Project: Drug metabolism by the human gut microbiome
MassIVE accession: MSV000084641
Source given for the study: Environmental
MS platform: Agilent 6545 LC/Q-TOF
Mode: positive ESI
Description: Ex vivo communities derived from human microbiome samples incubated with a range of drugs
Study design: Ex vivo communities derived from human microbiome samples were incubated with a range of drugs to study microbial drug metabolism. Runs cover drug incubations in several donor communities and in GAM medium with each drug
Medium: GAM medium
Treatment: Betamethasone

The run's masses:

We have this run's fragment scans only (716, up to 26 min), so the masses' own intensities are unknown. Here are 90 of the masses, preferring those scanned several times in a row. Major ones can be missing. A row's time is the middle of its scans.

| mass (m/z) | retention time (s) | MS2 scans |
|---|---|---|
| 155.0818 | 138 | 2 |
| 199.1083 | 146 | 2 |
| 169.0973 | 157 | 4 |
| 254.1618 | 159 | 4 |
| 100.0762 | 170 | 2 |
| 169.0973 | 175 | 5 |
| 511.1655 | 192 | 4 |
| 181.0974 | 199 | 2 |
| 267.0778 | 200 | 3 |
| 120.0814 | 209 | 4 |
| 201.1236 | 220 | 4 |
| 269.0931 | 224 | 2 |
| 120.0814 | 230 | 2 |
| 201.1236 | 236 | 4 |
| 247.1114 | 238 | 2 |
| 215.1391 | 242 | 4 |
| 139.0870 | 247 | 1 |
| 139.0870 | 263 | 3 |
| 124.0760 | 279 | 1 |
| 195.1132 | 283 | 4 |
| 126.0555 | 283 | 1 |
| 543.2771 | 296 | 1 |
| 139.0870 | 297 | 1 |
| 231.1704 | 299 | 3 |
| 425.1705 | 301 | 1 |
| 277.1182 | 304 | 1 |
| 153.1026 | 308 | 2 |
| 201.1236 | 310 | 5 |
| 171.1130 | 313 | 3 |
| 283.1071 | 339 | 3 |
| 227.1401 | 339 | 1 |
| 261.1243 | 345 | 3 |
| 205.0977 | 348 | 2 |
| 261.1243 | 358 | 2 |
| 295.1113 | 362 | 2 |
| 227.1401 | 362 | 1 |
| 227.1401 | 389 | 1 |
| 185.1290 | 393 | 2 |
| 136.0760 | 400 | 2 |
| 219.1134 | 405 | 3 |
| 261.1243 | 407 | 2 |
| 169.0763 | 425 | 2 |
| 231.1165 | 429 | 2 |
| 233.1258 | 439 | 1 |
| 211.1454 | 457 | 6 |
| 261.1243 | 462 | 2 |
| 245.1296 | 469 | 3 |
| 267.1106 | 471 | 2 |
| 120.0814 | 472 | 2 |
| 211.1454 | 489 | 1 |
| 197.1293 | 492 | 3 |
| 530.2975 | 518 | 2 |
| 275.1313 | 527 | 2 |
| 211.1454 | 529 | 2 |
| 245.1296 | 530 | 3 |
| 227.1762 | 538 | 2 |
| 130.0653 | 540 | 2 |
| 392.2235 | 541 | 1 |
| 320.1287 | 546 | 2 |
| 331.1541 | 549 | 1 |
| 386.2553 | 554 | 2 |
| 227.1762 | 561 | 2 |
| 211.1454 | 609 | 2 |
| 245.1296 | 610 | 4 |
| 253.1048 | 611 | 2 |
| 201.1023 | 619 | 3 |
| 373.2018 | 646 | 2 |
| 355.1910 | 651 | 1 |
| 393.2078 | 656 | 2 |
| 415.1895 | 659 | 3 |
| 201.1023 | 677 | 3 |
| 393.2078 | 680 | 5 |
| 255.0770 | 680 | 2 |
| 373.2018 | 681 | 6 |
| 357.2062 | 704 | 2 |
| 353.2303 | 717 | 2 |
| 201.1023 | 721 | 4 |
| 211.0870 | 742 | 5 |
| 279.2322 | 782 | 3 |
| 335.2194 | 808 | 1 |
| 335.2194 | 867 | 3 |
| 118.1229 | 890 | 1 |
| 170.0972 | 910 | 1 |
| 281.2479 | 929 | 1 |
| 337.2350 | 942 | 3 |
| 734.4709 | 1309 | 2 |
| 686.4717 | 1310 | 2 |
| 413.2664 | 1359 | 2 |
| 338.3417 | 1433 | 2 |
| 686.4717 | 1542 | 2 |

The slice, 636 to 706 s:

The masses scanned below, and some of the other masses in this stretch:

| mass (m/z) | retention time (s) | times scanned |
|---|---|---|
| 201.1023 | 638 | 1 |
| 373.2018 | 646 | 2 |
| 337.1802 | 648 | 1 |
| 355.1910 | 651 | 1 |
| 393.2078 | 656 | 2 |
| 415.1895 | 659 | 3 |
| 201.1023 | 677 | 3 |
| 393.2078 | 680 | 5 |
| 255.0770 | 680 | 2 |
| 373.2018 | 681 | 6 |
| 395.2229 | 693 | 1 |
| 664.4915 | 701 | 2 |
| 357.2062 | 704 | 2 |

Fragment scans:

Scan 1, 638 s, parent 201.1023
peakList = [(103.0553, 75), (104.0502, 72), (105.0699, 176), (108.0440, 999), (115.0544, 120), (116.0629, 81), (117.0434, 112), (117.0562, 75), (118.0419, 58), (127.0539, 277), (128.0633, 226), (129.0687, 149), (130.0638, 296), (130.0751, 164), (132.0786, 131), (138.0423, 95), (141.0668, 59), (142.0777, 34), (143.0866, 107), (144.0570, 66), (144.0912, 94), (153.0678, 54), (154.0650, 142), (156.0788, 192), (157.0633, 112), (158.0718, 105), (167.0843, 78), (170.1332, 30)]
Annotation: Tentatively 4,4`-Oxydianiline, Nc1ccc(Oc2ccc(N)cc2)cc1 (C12H12N2O, [M+H]+). The call may need more than this one scan.
Chance of each structure for C12H12N2O [M+H]+:
  64% 4,4`-Oxydianiline, Nc1ccc(Oc2ccc(N)cc2)cc1
  36% other
Annotated peaks:
  158.0718 = C11H10O+•
  154.0650 = C11H8N+ loss of CH5NO
  143.0866 = C11H11+ loss of CH2N2O
  127.0539 = C10H7+ loss of C2H6N2O
  115.0544 = C9H7+ loss of C3H6N2O
  108.0440 = C6H6NO+ loss of C6H7N
  105.0699 = C8H9+ loss of C4H4N2O
  104.0502 = C7H6N+ loss of C5H7NO
  103.0553 = C8H7+ loss of C4H6N2O

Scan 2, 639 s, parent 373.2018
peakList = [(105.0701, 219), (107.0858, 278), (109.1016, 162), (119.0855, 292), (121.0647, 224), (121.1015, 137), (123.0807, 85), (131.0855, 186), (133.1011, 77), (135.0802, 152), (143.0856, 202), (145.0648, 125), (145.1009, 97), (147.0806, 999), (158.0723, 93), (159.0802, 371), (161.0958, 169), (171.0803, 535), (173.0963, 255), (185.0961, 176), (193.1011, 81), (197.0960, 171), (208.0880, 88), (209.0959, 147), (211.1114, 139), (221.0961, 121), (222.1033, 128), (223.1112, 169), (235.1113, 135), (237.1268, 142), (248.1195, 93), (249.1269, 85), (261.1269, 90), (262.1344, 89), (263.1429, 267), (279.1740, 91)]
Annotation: Ion C22H29O5+, likely [M+H]+ of C22H28O5; structure open. Class: Steroids and steroid derivatives.
Annotated peaks:
  279.1740 = C20H23O+ loss of C2H6O4
  263.1429 = C19H19O+
  261.1269 = C19H17O+
  237.1268 = C17H17O+
  223.1112 = C16H15O+
  222.1033 = C16H14O+•
  211.1114 = C15H15O+
  209.0959 = C15H13O+
  197.0960 = C14H13O+
  193.1011 = C15H13+
  185.0961 = C13H13O+
  173.0963 = C12H13O+
  171.0803 = C12H11O+
  161.0958 = C11H13O+
  159.0802 = C11H11O+
  147.0806 = C10H11O+
  145.1009 = C11H13+
  145.0648 = C10H9O+
  143.0856 = C11H11+
  135.0802 = C9H11O+
  133.1011 = C10H13+
  131.0855 = C10H11+
  123.0807 = C8H11O+
  121.1015 = C9H13+
  121.0647 = C8H9O+
  119.0855 = C9H11+
  109.1016 = C8H13+
  107.0858 = C8H11+
  105.0701 = C8H9+

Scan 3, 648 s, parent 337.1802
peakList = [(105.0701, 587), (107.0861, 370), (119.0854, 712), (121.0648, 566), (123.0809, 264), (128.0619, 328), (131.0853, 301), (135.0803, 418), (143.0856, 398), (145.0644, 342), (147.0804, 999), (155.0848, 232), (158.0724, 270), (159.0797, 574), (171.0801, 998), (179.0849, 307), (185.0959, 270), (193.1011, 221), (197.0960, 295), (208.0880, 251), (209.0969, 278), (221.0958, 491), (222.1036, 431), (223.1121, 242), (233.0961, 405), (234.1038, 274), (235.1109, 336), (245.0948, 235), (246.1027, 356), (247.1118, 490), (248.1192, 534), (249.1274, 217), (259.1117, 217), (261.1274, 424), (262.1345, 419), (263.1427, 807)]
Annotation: Best ion formula, uncertain: C22H25O3+. Another ion of the same compound would help confirm this.
Annotated peaks:
  263.1427 = C19H19O+ loss of C3H6O2
  262.1345 = C19H18O+•
  261.1274 = C19H17O+ loss of C3H8O2
  259.1117 = C19H15O+
  249.1274 = C18H17O+ loss of C4H8O2
  248.1192 = C18H16O+•
  247.1118 = C18H15O+ loss of C4H10O2
  234.1038 = C17H14O+•
  233.0961 = C17H13O+
  223.1121 = C16H15O+
  222.1036 = C16H14O+•
  221.0958 = C16H13O+
  209.0969 = C15H13O+
  208.0880 = C15H12O+•
  197.0960 = C14H13O+
  193.1011 = C15H13+
  185.0959 = C13H13O+
  179.0849 = C14H11+
  171.0801 = C12H11O+
  159.0797 = C11H11O+
  158.0724 = C11H10O+•
  155.0848 = C12H11+
  147.0804 = C10H11O+
  145.0644 = C10H9O+
  143.0856 = C11H11+
  135.0803 = C9H11O+
  131.0853 = C10H11+
  128.0619 = C10H8+•
  123.0809 = C8H11O+
  121.0648 = C8H9O+
  119.0854 = C9H11+
  107.0861 = C8H11+
  105.0701 = C8H9+

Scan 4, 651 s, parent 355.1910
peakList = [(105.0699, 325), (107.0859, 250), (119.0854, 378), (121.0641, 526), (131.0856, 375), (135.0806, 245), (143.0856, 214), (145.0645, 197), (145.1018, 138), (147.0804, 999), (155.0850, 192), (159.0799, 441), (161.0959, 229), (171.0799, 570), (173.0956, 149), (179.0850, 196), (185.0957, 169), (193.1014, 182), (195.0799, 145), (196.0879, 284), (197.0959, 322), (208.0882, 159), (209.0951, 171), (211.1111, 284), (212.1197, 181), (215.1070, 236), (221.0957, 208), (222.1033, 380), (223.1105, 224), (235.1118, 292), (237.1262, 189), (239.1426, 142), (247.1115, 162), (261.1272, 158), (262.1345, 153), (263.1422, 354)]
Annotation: Ion C22H27O4+, likely [M+H]+ of C22H26O4; structure open. Class: Steroids and steroid derivatives.
Chance of each structure for C22H28O5 [M+H-H2O]+:
  7% meprednisone, CC1CC2C3CCC4=CC(=O)C=CC4(C)C3C(=O)CC2(C)C1(O)C(=O)CO
  3% Prednylidene, C=C1CC2C3CCC4=CC(=O)C=CC4(C)C3C(O)CC2(C)C1(O)C(=O)CO
  90% other
Annotated peaks:
  263.1422 = C19H19O+ loss of C3H8O3
  262.1345 = C19H18O+•
  261.1272 = C19H17O+
  239.1426 = C17H19O+
  235.1118 = C17H15O+
  222.1033 = C16H14O+•
  221.0957 = C16H13O+
  215.1070 = C14H15O2+
  212.1197 = C15H16O+•
  211.1111 = C15H15O+
  208.0882 = C15H12O+•
  197.0959 = C14H13O+
  196.0879 = C14H12O+•
  195.0799 = C14H11O+
  193.1014 = C15H13+
  185.0957 = C13H13O+
  179.0850 = C14H11+
  173.0956 = C12H13O+
  171.0799 = C12H11O+
  161.0959 = C11H13O+
  159.0799 = C11H11O+
  155.0850 = C12H11+
  147.0804 = C10H11O+
  145.1018 = C11H13+
  145.0645 = C10H9O+
  143.0856 = C11H11+
  135.0806 = C9H11O+
  131.0856 = C10H11+
  121.0641 = C8H9O+
  119.0854 = C9H11+
  107.0859 = C8H11+
  105.0699 = C8H9+

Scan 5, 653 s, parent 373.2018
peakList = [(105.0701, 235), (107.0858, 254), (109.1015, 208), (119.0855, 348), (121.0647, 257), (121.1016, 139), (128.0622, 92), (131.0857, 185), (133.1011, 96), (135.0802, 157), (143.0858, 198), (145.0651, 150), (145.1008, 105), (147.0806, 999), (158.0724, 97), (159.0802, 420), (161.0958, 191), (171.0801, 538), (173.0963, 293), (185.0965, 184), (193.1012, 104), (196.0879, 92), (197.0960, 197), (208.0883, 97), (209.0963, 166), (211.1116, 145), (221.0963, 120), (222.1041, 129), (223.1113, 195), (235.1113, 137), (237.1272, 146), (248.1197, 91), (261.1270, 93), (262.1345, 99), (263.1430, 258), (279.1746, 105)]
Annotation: Ion C22H29O5+, likely [M+H]+ of C22H28O5; structure open. Class: Steroids and steroid derivatives.
Annotated peaks:
  279.1746 = C20H23O+ loss of C2H6O4
  263.1430 = C19H19O+
  261.1270 = C19H17O+
  237.1272 = C17H17O+
  223.1113 = C16H15O+
  222.1041 = C16H14O+•
  211.1116 = C15H15O+
  209.0963 = C15H13O+
  197.0960 = C14H13O+
  193.1012 = C15H13+
  185.0965 = C13H13O+
  173.0963 = C12H13O+
  171.0801 = C12H11O+
  161.0958 = C11H13O+
  159.0802 = C11H11O+
  147.0806 = C10H11O+
  145.1008 = C11H13+
  145.0651 = C10H9O+
  143.0858 = C11H11+
  135.0802 = C9H11O+
  133.1011 = C10H13+
  131.0857 = C10H11+
  121.1016 = C9H13+
  121.0647 = C8H9O+
  119.0855 = C9H11+
  109.1015 = C8H13+
  107.0858 = C8H11+
  105.0701 = C8H9+

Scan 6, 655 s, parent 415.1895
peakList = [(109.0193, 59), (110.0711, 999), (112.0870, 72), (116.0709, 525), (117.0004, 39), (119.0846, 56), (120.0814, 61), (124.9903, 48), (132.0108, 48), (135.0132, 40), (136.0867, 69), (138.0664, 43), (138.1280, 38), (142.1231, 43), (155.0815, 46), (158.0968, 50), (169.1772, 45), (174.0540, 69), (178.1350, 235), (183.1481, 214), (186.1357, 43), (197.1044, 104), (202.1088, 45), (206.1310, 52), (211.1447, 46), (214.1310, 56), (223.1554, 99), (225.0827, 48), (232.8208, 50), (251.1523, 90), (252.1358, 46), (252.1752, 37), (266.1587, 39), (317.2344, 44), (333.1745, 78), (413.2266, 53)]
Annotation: Tentatively Dexamethasone, CC1CC2C3CCC4=CC(=O)C=CC4(C)C3(F)C(O)CC2(C)C1(O)C(=O)CO or a related isomer (C22H29FO5, [M+Na]+). Class: Steroids and steroid derivatives. Another ion of the same compound would help confirm this.
Annotated peaks:
  178.1350 = C12H18O+•
  119.0846 = C9H11+

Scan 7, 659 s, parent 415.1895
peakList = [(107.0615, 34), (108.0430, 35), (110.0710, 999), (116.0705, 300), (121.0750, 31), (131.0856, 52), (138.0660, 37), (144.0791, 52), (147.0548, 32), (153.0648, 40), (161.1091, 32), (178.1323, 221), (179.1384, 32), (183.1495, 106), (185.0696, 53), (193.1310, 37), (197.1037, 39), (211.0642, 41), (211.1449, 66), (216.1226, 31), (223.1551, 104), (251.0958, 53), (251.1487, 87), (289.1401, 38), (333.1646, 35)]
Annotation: Tentatively Dexamethasone, CC1CC2C3CCC4=CC(=O)C=CC4(C)C3(F)C(O)CC2(C)C1(O)C(=O)CO or a related isomer (C22H29FO5, [M+Na]+). Class: Steroids and steroid derivatives. Another ion of the same compound would help confirm this.
Annotated peaks:
  131.0856 = C10H11+

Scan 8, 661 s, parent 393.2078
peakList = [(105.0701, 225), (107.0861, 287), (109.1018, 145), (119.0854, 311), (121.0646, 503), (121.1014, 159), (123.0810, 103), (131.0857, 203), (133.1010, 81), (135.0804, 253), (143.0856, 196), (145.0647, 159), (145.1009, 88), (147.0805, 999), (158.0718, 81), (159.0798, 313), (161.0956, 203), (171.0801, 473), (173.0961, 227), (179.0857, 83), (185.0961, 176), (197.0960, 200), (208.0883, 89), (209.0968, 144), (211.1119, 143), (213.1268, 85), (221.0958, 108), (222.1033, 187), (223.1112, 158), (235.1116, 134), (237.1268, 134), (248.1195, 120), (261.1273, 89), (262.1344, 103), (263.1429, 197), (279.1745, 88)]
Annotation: Elutes with scan 6, and together they fit one molecule, C22H29FO5, as [M+Na]+ there and [M+H]+ here. C22H29FO5, seen as [M+H]+. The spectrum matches Dexamethasone, CC1CC2C3CCC4=CC(=O)C=CC4(C)C3(F)C(O)CC2(C)C1(O)C(=O)CO (MSI level 2). The isomer CC1CC2C3CC=C4CC(=O)C=CC4(C)C3(F)C(O)CC2(C)C1(O)C(=O)CO fits about as well. Compound class: Steroids and steroid derivatives.
Annotated peaks:
  263.1429 = C19H19O+
  262.1344 = C19H18O+•
  261.1273 = C19H17O+
  211.1119 = C15H15O+
  197.0960 = C14H13O+
  185.0961 = C13H13O+
  179.0857 = C14H11+
  173.0961 = C12H13O+
  171.0801 = C12H11O+
  161.0956 = C11H13O+
  159.0798 = C11H11O+
  147.0805 = C10H11O+
  145.1009 = C11H13+
  145.0647 = C10H9O+
  143.0856 = C11H11+
  135.0804 = C9H11O+
  131.0857 = C10H11+
  121.0646 = C8H9O+
  119.0854 = C9H11+
  109.1018 = C8H13+
  105.0701 = C8H9+

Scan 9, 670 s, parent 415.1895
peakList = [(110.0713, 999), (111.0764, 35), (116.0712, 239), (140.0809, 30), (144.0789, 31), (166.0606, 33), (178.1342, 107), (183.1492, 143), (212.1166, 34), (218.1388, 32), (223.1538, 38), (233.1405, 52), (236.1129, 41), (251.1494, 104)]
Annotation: Comes out with scan 8, and the two masses fit one molecule, C22H29FO5, as [M+H]+ there and [M+Na]+ here. Tentatively Dexamethasone, CC1CC2C3CCC4=CC(=O)C=CC4(C)C3(F)C(O)CC2(C)C1(O)C(=O)CO or a related isomer (C22H29FO5, [M+Na]+). Class: Steroids and steroid derivatives. Another ion of the same compound would help confirm this.

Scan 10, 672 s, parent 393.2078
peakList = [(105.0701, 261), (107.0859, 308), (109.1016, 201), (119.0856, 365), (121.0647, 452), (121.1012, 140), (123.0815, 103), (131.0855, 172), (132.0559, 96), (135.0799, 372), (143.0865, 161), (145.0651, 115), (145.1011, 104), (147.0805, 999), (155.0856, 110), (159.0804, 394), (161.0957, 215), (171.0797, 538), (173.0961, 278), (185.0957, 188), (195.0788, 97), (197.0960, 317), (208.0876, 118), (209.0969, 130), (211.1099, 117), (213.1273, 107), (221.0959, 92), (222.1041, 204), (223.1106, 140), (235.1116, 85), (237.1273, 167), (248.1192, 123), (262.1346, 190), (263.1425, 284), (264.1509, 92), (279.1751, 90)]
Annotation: [M+H]+ of Dexamethasone (C22H29FO5); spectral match. CC1CC2C3CCC4=CC(=O)C=CC4(C)C3(F)C(O)CC2(C)C1(O)C(=O)CO. Belongs to Steroids and steroid derivatives.
Annotated peaks:
  263.1425 = C19H19O+
  262.1346 = C19H18O+•
  208.0876 = C15H12O+•
  197.0960 = C14H13O+
  185.0957 = C13H13O+
  173.0961 = C12H13O+
  171.0797 = C12H11O+
  161.0957 = C11H13O+
  159.0804 = C11H11O+
  155.0856 = C12H11+
  147.0805 = C10H11O+
  145.1011 = C11H13+
  135.0799 = C9H11O+
  131.0855 = C10H11+
  123.0815 = C5H12FO2+
  121.1012 = C9H13+
  121.0647 = C8H9O+
  119.0856 = C9H11+
  109.1016 = C8H13+

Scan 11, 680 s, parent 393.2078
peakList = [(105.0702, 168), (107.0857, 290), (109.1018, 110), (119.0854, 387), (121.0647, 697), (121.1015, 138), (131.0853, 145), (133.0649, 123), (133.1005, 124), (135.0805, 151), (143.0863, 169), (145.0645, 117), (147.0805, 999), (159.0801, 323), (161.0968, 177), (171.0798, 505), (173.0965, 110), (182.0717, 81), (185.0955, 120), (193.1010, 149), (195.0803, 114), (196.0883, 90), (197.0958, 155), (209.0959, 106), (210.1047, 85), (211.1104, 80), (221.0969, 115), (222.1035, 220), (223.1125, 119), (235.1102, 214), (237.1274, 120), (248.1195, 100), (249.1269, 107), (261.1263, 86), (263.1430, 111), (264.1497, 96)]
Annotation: Likely Dexamethasone, CC1CC2C3CCC4=CC(=O)C=CC4(C)C3(F)C(O)CC2(C)C1(O)C(=O)CO or a close isomer (C22H29FO5, [M+H]+). Class: Steroids and steroid derivatives.
Chance of each structure for C22H29FO5 [M+H]+:
  13% Dexamethasone, CC1CC2C3CCC4=CC(=O)C=CC4(C)C3(F)C(O)CC2(C)C1(O)C(=O)CO
  4% CC1CC2C3CCC(O)(C(=O)CO)C3(C)CC(O)C2(F)C2(C)C=CC(=O)C=C12
  4% CC1CC2C3CCC4=CC(=O)C=CC4(C)C3(F)C(O)CC2(C)C(O)(CO)C1=O
  3% CC1CC2C3CCC4=CC(=O)C=CC4(C)C3(F)C(O)CC2(C)C(=O)C1(O)CO
  76% other
Annotated peaks:
  263.1430 = C19H19O+
  223.1125 = C13H16FO2+
  221.0969 = C13H14FO2+
  209.0959 = C15H13O+
  197.0958 = C14H13O+
  195.0803 = C14H11O+
  193.1010 = C15H13+
  185.0955 = C13H13O+
  171.0798 = C12H11O+
  159.0801 = C11H11O+
  147.0805 = C10H11O+
  145.0645 = C10H9O+
  135.0805 = C9H11O+
  133.1005 = C10H13+
  133.0649 = C9H9O+
  131.0853 = C10H11+
  121.0647 = C8H9O+
  119.0854 = C9H11+
  109.1018 = C8H13+
  107.0857 = C8H11+

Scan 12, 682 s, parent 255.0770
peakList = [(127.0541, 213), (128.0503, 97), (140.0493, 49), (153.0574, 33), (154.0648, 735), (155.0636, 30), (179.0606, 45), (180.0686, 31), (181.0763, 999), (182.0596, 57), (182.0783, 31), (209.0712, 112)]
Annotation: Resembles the [M+H]+ spectrum of methyl 1-oxo-4-(1H-pyrrol-2-yl)-2H-isoquinoline-3-carboxylate (COC(=O)c1[nH]c(=O)c2ccccc2c1-c1ccc[nH]1, m/z 269.0921); the precursor differs by -CH2. (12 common, 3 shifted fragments) Likely C14H10N2O3, observed as [M+H]+. Suggests one CH2 fewer (demethylated form or lower homolog). The link is tentative.
Annotated peaks:
  209.0712 = C13H9N2O+ loss of CH2O2
  181.0763 = C12H9N2+ loss of C2H2O3
  179.0606 = C12H7N2+ loss of C2H4O3
  154.0648 = C11H8N+
  140.0493 = C10H6N+
  128.0503 = C9H6N+
  127.0541 = C10H7+

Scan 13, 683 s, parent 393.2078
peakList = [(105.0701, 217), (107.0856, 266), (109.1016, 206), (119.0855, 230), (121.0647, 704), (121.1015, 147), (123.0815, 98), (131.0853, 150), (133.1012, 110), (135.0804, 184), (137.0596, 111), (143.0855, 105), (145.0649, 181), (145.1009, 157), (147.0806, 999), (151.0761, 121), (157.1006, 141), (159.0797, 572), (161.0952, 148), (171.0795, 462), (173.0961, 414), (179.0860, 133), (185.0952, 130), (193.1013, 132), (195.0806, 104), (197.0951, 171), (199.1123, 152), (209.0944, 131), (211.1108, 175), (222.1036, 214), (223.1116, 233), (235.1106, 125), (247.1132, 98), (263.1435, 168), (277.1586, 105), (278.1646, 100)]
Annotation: Likely Dexamethasone, CC1CC2C3CCC4=CC(=O)C=CC4(C)C3(F)C(O)CC2(C)C1(O)C(=O)CO or a close isomer (C22H29FO5, [M+H]+). Class: Steroids and steroid derivatives.
Chance of each structure for C22H29FO5 [M+H]+:
  13% Dexamethasone, CC1CC2C3CCC4=CC(=O)C=CC4(C)C3(F)C(O)CC2(C)C1(O)C(=O)CO
  4% CC1CC2C3CCC(O)(C(=O)CO)C3(C)CC(O)C2(F)C2(C)C=CC(=O)C=C12
  4% CC1CC2C3CCC4=CC(=O)C=CC4(C)C3(F)C(O)CC2(C)C(O)(CO)C1=O
  3% CC1CC2C3CCC4=CC(=O)C=CC4(C)C3(F)C(O)CC2(C)C(=O)C1(O)CO
  76% other
Annotated peaks:
  277.1586 = C20H21O+
  247.1132 = C15H16FO2+
  195.0806 = C14H11O+
  193.1013 = C15H13+
  173.0961 = C12H13O+
  171.0795 = C12H11O+
  161.0952 = C11H13O+
  159.0797 = C11H11O+
  157.1006 = C12H13+
  147.0806 = C10H11O+
  145.1009 = C11H13+
  145.0649 = C10H9O+
  143.0855 = C11H11+
  137.0596 = C8H9O2+
  135.0804 = C9H11O+
  133.1012 = C10H13+
  131.0853 = C10H11+
  123.0815 = C5H12FO2+
  121.0647 = C8H9O+
  119.0855 = C9H11+
  109.1016 = C8H13+
  107.0856 = C8H11+

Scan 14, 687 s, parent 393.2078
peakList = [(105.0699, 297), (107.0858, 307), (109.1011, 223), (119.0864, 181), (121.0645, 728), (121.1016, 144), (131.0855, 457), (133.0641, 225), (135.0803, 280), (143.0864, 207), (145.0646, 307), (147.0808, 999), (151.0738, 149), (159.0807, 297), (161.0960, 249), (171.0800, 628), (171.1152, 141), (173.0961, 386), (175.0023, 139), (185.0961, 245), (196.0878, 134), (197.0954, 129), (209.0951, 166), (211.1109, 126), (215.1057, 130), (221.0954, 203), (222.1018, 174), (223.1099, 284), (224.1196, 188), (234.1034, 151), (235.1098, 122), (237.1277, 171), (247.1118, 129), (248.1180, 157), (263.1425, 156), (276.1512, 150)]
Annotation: C22H29FO5, [M+H]+: Dexamethasone or an isomer (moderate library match). CC1CC2C3CCC4=CC(=O)C=CC4(C)C3(F)C(O)CC2(C)C1(O)C(=O)CO The isomer CC1CC2C3CC=C4CC(=O)C=CC4(C)C3(F)C(O)CC2(C)C1(O)C(=O)CO fits about as well. Compound class: Steroids and steroid derivatives.
Annotated peaks:
  263.1425 = C19H19O+
  237.1277 = C14H18FO2+
  224.1196 = C16H16O+•
  211.1109 = C15H15O+
  197.0954 = C14H13O+
  185.0961 = C13H13O+
  173.0961 = C12H13O+
  171.0800 = C12H11O+
  161.0960 = C11H13O+
  145.0646 = C10H9O+
  135.0803 = C9H11O+
  131.0855 = C10H11+
  121.0645 = C8H9O+
  109.1011 = C8H13+
  105.0699 = C8H9+

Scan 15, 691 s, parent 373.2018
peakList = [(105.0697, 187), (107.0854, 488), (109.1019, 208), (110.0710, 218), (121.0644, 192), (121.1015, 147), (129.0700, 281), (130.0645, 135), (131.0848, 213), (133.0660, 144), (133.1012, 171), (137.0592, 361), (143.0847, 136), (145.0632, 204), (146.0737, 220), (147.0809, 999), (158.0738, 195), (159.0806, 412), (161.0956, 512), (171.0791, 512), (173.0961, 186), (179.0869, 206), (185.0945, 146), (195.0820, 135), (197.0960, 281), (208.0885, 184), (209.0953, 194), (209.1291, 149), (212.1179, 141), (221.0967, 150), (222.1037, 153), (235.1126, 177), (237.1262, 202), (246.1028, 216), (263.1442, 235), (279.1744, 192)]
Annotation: Ion C22H29O5+, likely [M+H]+ of C22H28O5; structure open. Class: Steroids and steroid derivatives.
Annotated peaks:
  279.1744 = C20H23O+ loss of C2H6O4
  263.1442 = C19H19O+
  222.1037 = C16H14O+•
  209.0953 = C15H13O+
  208.0885 = C15H12O+•
  197.0960 = C14H13O+
  173.0961 = C12H13O+
  161.0956 = C11H13O+
  159.0806 = C11H11O+
  147.0809 = C10H11O+
  143.0847 = C11H11+
  137.0592 = C8H9O2+
  133.1012 = C10H13+
  131.0848 = C10H11+
  129.0700 = C10H9+
  121.1015 = C9H13+
  121.0644 = C8H9O+
  109.1019 = C8H13+
  107.0854 = C8H11+
  105.0697 = C8H9+

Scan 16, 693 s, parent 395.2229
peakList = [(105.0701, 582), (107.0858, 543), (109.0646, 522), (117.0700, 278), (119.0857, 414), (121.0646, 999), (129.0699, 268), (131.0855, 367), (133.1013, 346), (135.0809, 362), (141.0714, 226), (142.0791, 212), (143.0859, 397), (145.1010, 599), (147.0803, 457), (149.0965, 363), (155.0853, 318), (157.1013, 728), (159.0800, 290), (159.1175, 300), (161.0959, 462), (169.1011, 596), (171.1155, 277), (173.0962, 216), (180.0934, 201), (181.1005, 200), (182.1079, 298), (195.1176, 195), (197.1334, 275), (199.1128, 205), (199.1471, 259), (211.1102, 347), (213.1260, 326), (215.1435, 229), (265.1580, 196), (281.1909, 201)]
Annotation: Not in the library, but it fragments like Drospirenone (CC12CCC(=O)C=C1C1CC1C1C2CCC2(C)C1C1CC1C21CCC(=O)O1) offset by +27.9949 = +CO. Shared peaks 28, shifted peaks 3. Ion C25H31O4+, neutral C25H30O4. The scaffold is a hypothesis.
Annotated peaks:
  199.1128 = C14H15O+
  197.1334 = C15H17+
  195.1176 = C15H15+
  181.1005 = C14H13+
  173.0962 = C12H13O+
  169.1011 = C13H13+
  161.0959 = C11H13O+
  159.1175 = C12H15+
  159.0800 = C11H11O+
  157.1013 = C12H13+
  155.0853 = C12H11+
  149.0965 = C10H13O+
  147.0803 = C10H11O+
  145.1010 = C11H13+
  143.0859 = C11H11+
  135.0809 = C9H11O+
  133.1013 = C10H13+
  131.0855 = C10H11+
  129.0699 = C10H9+
  121.0646 = C8H9O+
  119.0857 = C9H11+
  117.0700 = C9H9+
  109.0646 = C7H9O+
  107.0858 = C8H11+
  105.0701 = C8H9+

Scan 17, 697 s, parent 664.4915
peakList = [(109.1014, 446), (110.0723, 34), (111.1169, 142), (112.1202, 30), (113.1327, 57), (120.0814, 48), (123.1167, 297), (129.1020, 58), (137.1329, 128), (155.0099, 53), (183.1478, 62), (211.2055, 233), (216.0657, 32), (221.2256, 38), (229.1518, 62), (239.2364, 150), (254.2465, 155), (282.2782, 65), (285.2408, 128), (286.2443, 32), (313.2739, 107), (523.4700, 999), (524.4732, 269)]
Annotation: PE 30:0, C35H70NO8P, [M+H]+; phosphatidylethanolamine by its class-specific fragments. Only the total of carbons and double bonds is known.
Annotated peaks:
  313.2739 = C19H37O3+
  239.2364 = C16H31O+
  211.2055 = C14H27O+
  155.0099 = C3H8O5P+
  137.1329 = C10H17+
  123.1167 = C9H15+
  120.0814 = C8H10N+
  113.1327 = C8H17+
  111.1169 = C8H15+
  109.1014 = C8H13+

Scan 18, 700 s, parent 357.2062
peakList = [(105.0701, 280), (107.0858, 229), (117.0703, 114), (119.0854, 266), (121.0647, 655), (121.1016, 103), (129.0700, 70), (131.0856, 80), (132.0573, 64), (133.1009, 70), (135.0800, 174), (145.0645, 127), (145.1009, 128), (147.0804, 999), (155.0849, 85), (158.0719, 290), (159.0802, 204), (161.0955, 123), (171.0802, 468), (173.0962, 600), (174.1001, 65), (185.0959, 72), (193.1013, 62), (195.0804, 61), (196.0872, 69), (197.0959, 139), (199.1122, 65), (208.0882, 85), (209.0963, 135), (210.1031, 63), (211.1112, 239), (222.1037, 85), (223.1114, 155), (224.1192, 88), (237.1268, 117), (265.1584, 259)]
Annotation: The ion is C22H29O4+. Class: Steroids and steroid derivatives.
Annotated peaks:
  265.1584 = C19H21O+ loss of C3H8O3
  237.1268 = C17H17O+
  223.1114 = C16H15O+
  211.1112 = C15H15O+
  209.0963 = C15H13O+
  199.1122 = C14H15O+
  197.0959 = C14H13O+
  195.0804 = C14H11O+
  193.1013 = C15H13+
  185.0959 = C13H13O+
  173.0962 = C12H13O+
  171.0802 = C12H11O+
  161.0955 = C11H13O+
  159.0802 = C11H11O+
  158.0719 = C11H10O+•
  155.0849 = C12H11+
  147.0804 = C10H11O+
  145.1009 = C11H13+
  145.0645 = C10H9O+
  135.0800 = C9H11O+
  133.1009 = C10H13+
  131.0856 = C10H11+
  129.0700 = C10H9+
  121.1016 = C9H13+
  121.0647 = C8H9O+
  119.0854 = C9H11+
  117.0703 = C9H9+
  107.0858 = C8H11+
  105.0701 = C8H9+

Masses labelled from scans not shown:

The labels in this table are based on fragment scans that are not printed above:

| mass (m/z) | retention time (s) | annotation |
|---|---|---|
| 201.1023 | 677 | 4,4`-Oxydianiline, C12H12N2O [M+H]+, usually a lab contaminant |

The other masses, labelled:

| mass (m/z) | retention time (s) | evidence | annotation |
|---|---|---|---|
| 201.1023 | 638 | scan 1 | tentatively 4,4`-Oxydianiline, C12H12N2O [M+H]+, usually a lab contaminant |
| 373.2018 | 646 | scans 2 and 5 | probably C22H28O5 [M+H]+ |
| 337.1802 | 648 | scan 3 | tentatively C22H25O3+ |
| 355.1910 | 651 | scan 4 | probably C22H26O4 [M+H]+ |
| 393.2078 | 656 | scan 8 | putatively Dexamethasone or an isomer, C22H29FO5 [M+H]+ |
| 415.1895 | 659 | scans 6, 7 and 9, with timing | probably [M+Na]+ of the molecule that gives 393.2078 (putatively Dexamethasone or an isomer) |
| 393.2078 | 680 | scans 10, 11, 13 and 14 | putatively Dexamethasone, C22H29FO5 [M+H]+ |
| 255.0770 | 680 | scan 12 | probably C14H10N2O3 [M+H]+ |
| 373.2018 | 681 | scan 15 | probably C22H28O5 [M+H]+ |
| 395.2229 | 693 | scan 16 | C25H31O4+ |
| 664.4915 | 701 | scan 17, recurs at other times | PE 30:0, C35H70NO8P [M+H]+ (perhaps background, or a peak's tail) |
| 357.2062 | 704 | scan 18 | C22H29O4+ |

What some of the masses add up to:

- At 656 s, 2 masses probably come from one molecule, putatively Dexamethasone or an isomer (C22H29FO5): 393.2078 [M+H]+ and 415.1895 [M+Na]+.